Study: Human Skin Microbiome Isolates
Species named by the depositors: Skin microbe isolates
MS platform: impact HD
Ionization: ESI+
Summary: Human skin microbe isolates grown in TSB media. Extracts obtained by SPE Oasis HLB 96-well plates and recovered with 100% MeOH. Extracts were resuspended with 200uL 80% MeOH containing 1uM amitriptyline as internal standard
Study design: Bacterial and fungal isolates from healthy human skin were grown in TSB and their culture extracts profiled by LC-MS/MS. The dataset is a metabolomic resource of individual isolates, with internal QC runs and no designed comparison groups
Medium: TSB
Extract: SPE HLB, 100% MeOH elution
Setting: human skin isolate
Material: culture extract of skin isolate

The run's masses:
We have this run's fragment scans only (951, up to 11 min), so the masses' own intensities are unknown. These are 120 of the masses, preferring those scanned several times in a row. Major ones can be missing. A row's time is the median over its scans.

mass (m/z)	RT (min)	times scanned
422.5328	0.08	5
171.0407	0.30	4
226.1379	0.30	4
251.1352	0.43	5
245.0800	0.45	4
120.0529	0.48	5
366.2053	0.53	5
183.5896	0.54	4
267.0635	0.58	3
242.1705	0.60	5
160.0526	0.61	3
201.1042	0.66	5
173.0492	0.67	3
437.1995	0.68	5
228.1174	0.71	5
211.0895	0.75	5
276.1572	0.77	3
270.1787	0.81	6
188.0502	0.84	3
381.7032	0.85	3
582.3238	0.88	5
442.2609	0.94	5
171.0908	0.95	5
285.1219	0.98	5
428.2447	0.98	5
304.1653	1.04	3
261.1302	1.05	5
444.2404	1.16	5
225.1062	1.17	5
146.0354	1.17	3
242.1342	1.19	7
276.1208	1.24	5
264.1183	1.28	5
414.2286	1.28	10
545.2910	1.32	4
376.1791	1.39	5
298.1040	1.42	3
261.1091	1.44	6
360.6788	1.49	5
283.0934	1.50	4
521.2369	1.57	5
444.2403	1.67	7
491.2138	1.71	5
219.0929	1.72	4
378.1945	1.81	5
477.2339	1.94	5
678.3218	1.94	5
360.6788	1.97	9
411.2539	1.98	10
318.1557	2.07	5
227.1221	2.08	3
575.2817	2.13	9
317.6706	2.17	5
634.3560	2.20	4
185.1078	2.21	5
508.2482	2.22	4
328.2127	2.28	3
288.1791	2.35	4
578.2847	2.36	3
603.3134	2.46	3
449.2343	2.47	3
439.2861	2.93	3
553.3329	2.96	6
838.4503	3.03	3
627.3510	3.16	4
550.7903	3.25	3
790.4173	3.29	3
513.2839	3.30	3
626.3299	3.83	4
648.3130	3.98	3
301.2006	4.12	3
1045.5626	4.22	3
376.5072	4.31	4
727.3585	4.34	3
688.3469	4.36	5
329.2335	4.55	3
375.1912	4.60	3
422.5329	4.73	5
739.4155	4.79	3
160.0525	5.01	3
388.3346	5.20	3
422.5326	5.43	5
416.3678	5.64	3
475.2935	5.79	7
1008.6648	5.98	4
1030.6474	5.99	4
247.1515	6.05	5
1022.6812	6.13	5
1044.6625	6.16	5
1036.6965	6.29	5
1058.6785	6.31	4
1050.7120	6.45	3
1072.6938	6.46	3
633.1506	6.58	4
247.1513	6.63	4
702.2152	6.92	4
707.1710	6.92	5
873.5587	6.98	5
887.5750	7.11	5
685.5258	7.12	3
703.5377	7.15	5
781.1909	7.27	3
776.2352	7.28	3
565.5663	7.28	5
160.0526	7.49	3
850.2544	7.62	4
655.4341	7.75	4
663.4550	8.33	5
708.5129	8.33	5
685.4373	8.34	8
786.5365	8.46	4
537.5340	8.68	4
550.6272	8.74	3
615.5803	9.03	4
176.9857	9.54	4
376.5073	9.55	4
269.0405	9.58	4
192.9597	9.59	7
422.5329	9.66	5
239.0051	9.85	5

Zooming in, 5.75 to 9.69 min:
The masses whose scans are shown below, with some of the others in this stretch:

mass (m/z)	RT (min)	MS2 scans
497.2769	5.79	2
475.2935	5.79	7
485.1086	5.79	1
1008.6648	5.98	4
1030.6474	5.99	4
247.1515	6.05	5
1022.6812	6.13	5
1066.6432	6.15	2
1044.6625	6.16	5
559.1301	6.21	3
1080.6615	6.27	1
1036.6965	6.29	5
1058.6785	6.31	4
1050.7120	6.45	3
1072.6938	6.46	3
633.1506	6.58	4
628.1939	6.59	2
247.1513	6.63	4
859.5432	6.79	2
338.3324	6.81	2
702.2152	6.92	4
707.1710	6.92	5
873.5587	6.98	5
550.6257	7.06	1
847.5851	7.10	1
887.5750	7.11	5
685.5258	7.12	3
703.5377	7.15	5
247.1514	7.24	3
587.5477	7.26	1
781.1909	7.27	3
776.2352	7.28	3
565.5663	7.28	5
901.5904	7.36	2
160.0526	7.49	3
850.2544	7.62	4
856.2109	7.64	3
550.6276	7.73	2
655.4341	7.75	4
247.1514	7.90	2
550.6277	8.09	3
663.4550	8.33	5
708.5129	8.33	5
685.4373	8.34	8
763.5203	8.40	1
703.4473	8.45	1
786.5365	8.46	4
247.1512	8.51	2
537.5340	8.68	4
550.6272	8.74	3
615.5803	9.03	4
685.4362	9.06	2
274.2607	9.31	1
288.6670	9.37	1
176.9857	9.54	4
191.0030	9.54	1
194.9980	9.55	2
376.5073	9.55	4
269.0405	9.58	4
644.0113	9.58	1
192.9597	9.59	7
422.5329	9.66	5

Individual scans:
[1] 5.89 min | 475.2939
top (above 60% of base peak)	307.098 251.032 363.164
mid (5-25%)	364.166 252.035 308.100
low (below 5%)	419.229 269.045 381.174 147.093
Tentative composition C26H35N8O+. Another ion of the same compound would help confirm this. Some main peaks are unassigned, so the spectrum may be mixed.

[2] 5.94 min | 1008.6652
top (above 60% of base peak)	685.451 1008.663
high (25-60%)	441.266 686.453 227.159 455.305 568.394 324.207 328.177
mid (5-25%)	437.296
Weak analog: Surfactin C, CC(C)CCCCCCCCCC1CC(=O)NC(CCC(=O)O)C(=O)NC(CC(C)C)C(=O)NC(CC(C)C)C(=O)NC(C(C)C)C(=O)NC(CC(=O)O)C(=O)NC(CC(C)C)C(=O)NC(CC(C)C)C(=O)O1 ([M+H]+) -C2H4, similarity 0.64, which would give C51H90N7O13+.

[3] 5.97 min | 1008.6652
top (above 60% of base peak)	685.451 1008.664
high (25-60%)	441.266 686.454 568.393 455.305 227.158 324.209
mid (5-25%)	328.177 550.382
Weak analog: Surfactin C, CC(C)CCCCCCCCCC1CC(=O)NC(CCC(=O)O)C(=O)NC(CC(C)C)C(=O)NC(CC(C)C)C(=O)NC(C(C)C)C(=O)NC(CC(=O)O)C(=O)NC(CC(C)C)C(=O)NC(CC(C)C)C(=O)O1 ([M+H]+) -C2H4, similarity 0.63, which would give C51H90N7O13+.

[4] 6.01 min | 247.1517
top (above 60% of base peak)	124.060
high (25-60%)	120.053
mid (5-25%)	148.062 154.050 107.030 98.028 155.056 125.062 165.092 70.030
No confident match or formula.

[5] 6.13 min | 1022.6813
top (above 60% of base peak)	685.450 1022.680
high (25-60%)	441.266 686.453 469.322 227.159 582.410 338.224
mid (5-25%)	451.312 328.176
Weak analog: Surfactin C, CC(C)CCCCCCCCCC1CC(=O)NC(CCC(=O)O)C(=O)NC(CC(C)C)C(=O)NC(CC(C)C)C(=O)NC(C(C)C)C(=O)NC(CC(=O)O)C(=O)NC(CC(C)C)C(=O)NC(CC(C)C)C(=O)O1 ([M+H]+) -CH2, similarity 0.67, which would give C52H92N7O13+.

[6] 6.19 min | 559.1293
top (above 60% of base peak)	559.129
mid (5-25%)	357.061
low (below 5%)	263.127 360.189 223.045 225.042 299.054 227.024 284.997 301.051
Tentative composition C26H25ClN6NaO3S+. A better scan would help confirm this.
Fragment ions: 299.054 = C15H8N4NaO2+; 357.061 = C17H11ClN6Na+; 559.129 = C26H25ClN6NaO3S+ precursor
Possible structures for C26H25ClN6O3S [M+Na]+ (probability): 0.08 N#CCCN(C1CCCC1)S(=O)(=O)c1ccc(Nc2ncc3c(n2)-c2ccc(Cl)cc2NC(=O)C3)cc1; 0.03 [C-]#[N+]CCN(C1CCCC1)S(=O)(=O)c1ccc(Nc2ncc3c(n2)-c2ccc(Cl)cc2NC(=O)C3)cc1; 0.89 not listed

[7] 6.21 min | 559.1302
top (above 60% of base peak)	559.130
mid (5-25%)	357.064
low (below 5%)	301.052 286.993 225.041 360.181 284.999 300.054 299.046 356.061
Tentative composition C26H25ClN6NaO3S+. A better scan would help confirm this.
Fragment ions: 360.181 = C21H22N5O+; 559.130 = C26H25ClN6NaO3S+ precursor
Possible structures for C26H25ClN6O3S [M+Na]+ (probability): 0.08 N#CCCN(C1CCCC1)S(=O)(=O)c1ccc(Nc2ncc3c(n2)-c2ccc(Cl)cc2NC(=O)C3)cc1; 0.03 [C-]#[N+]CCN(C1CCCC1)S(=O)(=O)c1ccc(Nc2ncc3c(n2)-c2ccc(Cl)cc2NC(=O)C3)cc1; 0.89 not listed

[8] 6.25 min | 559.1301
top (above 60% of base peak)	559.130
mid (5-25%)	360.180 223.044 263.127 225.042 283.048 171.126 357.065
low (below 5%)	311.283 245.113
Tentative composition C26H25ClN6NaO3S+. A better scan would help confirm this.
Possible structures for C26H25ClN6O3S [M+Na]+ (probability): 0.08 N#CCCN(C1CCCC1)S(=O)(=O)c1ccc(Nc2ncc3c(n2)-c2ccc(Cl)cc2NC(=O)C3)cc1; 0.03 [C-]#[N+]CCN(C1CCCC1)S(=O)(=O)c1ccc(Nc2ncc3c(n2)-c2ccc(Cl)cc2NC(=O)C3)cc1; 0.89 not listed

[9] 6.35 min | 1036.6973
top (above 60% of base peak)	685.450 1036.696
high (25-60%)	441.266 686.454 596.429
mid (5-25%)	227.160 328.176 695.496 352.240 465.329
No annotation.

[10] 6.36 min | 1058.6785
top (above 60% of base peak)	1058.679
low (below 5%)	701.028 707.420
Tentative composition C53H93N7NaO13+. A better scan would help confirm this.

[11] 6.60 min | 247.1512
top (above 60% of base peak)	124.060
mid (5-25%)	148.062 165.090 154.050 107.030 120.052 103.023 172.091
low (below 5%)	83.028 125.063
No confident match or formula.

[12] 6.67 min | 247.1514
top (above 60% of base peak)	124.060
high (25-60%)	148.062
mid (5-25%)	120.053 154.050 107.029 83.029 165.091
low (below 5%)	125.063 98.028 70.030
Unassigned.

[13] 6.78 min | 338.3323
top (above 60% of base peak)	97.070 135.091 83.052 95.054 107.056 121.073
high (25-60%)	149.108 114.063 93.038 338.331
Unassigned.

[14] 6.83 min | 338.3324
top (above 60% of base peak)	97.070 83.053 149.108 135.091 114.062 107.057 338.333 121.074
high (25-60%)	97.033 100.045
Low-mass fragments fit 135.091 C8H11N2+.

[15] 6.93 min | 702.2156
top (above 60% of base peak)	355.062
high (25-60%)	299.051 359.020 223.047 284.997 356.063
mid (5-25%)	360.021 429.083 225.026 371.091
Formula candidates: C32H36N3O15+ 0.28.

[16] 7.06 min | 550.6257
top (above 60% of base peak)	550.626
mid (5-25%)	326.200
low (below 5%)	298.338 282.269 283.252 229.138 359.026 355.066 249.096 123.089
Reads as inorganic or metal-containing ion. A better scan would help confirm this.

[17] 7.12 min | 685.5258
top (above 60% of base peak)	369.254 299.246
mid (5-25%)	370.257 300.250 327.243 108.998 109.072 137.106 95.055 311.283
Unassigned.

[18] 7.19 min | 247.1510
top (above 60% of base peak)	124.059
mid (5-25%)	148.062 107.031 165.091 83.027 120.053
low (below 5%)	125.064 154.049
No confident match or formula.

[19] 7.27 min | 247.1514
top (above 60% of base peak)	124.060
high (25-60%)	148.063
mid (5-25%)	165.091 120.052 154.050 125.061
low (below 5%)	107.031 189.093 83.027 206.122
No confident match or formula.

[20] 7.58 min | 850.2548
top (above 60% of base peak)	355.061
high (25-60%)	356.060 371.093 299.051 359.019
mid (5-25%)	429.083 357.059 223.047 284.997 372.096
Tentative composition C42H44NO18+. Another ion of the same compound would help confirm this.
Fragment ions: 223.047 = C10H9NO5+•; 284.997 = C6H7NO12+•; 356.060 = C14H14NO10+; 429.083 = C21H17O10+

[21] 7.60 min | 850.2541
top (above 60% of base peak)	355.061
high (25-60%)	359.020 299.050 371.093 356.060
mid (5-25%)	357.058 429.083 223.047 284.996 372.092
Tentative composition C42H44NO18+. Another ion of the same compound would help confirm this.
Fragment ions: 284.996 = C6H7NO12+•; 356.060 = C14H14NO10+; 372.092 = C15H18NO10+; 429.083 = C21H17O10+

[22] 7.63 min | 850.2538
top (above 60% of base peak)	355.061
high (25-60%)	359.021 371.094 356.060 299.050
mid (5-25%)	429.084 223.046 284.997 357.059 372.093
Tentative composition C42H44NO18+. Another ion of the same compound would help confirm this.
Fragment ions: 356.060 = C14H14NO10+; 372.093 = C15H18NO10+; 429.084 = C24H15NO7+•

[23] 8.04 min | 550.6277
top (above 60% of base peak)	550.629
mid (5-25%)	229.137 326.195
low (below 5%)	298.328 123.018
Reads as inorganic or metal-containing ion. A better scan would help confirm this.

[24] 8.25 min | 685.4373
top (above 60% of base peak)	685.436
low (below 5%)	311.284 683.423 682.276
Ion formula C42H63NaO4P+; adduct and structure open. Another ion of the same compound would help confirm this.

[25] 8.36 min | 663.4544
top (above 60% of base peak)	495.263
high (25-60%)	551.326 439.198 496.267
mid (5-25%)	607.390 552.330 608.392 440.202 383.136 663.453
Ion formula C42H64O4P+; adduct and structure open. A better scan would help confirm this.

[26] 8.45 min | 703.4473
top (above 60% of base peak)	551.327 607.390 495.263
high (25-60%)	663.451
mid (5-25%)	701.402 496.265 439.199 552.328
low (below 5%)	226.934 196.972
Tentative composition C42H65NaO5P+.
Fragment ions: 495.263 = C28H41NaO4P+

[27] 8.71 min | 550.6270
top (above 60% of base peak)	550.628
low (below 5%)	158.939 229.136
Reads as inorganic or metal-containing ion. A better scan would help confirm this.

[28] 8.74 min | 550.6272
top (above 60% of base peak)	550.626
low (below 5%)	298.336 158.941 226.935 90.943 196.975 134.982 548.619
Reads as inorganic or metal-containing ion.

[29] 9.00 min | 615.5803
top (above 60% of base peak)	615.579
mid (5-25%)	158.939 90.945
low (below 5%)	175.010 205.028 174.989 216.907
Reads as inorganic or metal-containing ion. A better scan would help confirm this.

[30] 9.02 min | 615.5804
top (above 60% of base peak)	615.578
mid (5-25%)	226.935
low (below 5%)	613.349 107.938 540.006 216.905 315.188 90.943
Reads as inorganic or metal-containing ion. A better scan would help confirm this.

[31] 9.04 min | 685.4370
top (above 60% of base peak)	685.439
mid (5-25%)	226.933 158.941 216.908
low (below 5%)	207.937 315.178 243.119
Tentative composition C42H63NaO4P+. Another ion of the same compound would help confirm this.

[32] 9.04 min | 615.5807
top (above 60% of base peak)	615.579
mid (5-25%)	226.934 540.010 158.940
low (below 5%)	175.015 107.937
Reads as inorganic or metal-containing ion.

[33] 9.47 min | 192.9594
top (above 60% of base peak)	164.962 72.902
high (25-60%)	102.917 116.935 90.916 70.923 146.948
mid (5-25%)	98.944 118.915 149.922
Reads as inorganic or metal-containing ion.

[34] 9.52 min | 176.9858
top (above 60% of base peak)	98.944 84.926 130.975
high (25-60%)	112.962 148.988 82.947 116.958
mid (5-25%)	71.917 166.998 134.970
Reads as inorganic or metal-containing ion.

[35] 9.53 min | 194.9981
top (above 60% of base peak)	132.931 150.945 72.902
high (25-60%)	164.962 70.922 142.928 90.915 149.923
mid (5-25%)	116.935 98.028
Reads as inorganic or metal-containing ion.

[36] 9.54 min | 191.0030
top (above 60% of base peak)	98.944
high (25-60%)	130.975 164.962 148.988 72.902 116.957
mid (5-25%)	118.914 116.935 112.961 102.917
Reads as inorganic or metal-containing ion.

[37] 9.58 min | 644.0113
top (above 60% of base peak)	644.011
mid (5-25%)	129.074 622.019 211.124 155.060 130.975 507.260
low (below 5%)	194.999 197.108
Reads as inorganic or metal-containing ion. A better scan would help confirm this.

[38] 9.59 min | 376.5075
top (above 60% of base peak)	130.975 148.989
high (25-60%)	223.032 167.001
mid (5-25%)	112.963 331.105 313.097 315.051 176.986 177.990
Reads as inorganic or metal-containing ion. A better scan would help confirm this.

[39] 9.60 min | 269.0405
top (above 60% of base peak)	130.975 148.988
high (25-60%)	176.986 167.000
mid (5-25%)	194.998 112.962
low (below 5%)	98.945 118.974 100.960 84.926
Reads as inorganic or metal-containing ion.

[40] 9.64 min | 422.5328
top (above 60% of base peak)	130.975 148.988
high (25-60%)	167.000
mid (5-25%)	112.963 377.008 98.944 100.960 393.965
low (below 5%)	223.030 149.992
Reads as inorganic or metal-containing ion.

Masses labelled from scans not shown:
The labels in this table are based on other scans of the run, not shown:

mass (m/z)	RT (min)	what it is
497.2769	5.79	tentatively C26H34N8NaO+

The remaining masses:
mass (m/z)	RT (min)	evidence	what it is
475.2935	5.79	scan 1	tentatively C26H35N8O+ (the spectrum may be mixed)
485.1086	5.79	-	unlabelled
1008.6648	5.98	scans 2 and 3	unlabelled
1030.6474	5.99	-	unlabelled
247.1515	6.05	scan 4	unlabelled
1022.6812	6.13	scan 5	unlabelled
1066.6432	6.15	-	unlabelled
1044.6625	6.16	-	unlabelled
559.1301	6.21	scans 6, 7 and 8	tentatively C26H25ClN6NaO3S+
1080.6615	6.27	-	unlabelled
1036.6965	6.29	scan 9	unlabelled
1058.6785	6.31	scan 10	tentatively C53H93N7NaO13+
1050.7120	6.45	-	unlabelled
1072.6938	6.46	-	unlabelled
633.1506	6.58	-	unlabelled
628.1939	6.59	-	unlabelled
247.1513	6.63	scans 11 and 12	unlabelled
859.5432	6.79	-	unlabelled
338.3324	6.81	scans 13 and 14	unlabelled
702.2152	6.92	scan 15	unlabelled
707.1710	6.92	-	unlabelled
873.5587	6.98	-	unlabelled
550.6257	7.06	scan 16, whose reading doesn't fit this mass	unlabelled
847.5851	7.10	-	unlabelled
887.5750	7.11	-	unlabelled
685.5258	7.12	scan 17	unlabelled
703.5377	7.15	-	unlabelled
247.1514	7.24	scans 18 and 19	unlabelled
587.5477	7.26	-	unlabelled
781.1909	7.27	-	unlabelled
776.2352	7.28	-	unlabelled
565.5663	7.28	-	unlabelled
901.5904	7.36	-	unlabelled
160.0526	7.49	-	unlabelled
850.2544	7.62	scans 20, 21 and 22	tentatively C42H44NO18+
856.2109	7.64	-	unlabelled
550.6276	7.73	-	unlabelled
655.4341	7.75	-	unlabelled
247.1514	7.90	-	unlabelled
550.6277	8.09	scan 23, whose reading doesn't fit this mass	unlabelled
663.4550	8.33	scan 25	probably C42H64O4P+
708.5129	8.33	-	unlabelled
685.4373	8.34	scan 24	probably C42H63NaO4P+
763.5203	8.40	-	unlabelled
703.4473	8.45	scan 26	tentatively C42H65NaO5P+
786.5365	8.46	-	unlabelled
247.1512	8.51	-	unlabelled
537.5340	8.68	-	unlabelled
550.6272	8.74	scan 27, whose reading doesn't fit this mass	unlabelled
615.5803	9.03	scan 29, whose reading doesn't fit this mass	unlabelled
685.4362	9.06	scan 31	tentatively C42H63NaO4P+
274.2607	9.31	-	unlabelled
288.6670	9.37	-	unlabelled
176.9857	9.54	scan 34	probably an inorganic or metal-containing ion
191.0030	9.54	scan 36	probably an inorganic or metal-containing ion
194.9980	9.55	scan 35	probably an inorganic or metal-containing ion
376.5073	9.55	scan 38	probably an inorganic or metal-containing ion
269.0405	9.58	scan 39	probably an inorganic or metal-containing ion
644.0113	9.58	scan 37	probably an inorganic or metal-containing ion
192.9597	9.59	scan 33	probably an inorganic or metal-containing ion
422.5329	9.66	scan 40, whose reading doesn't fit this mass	unlabelled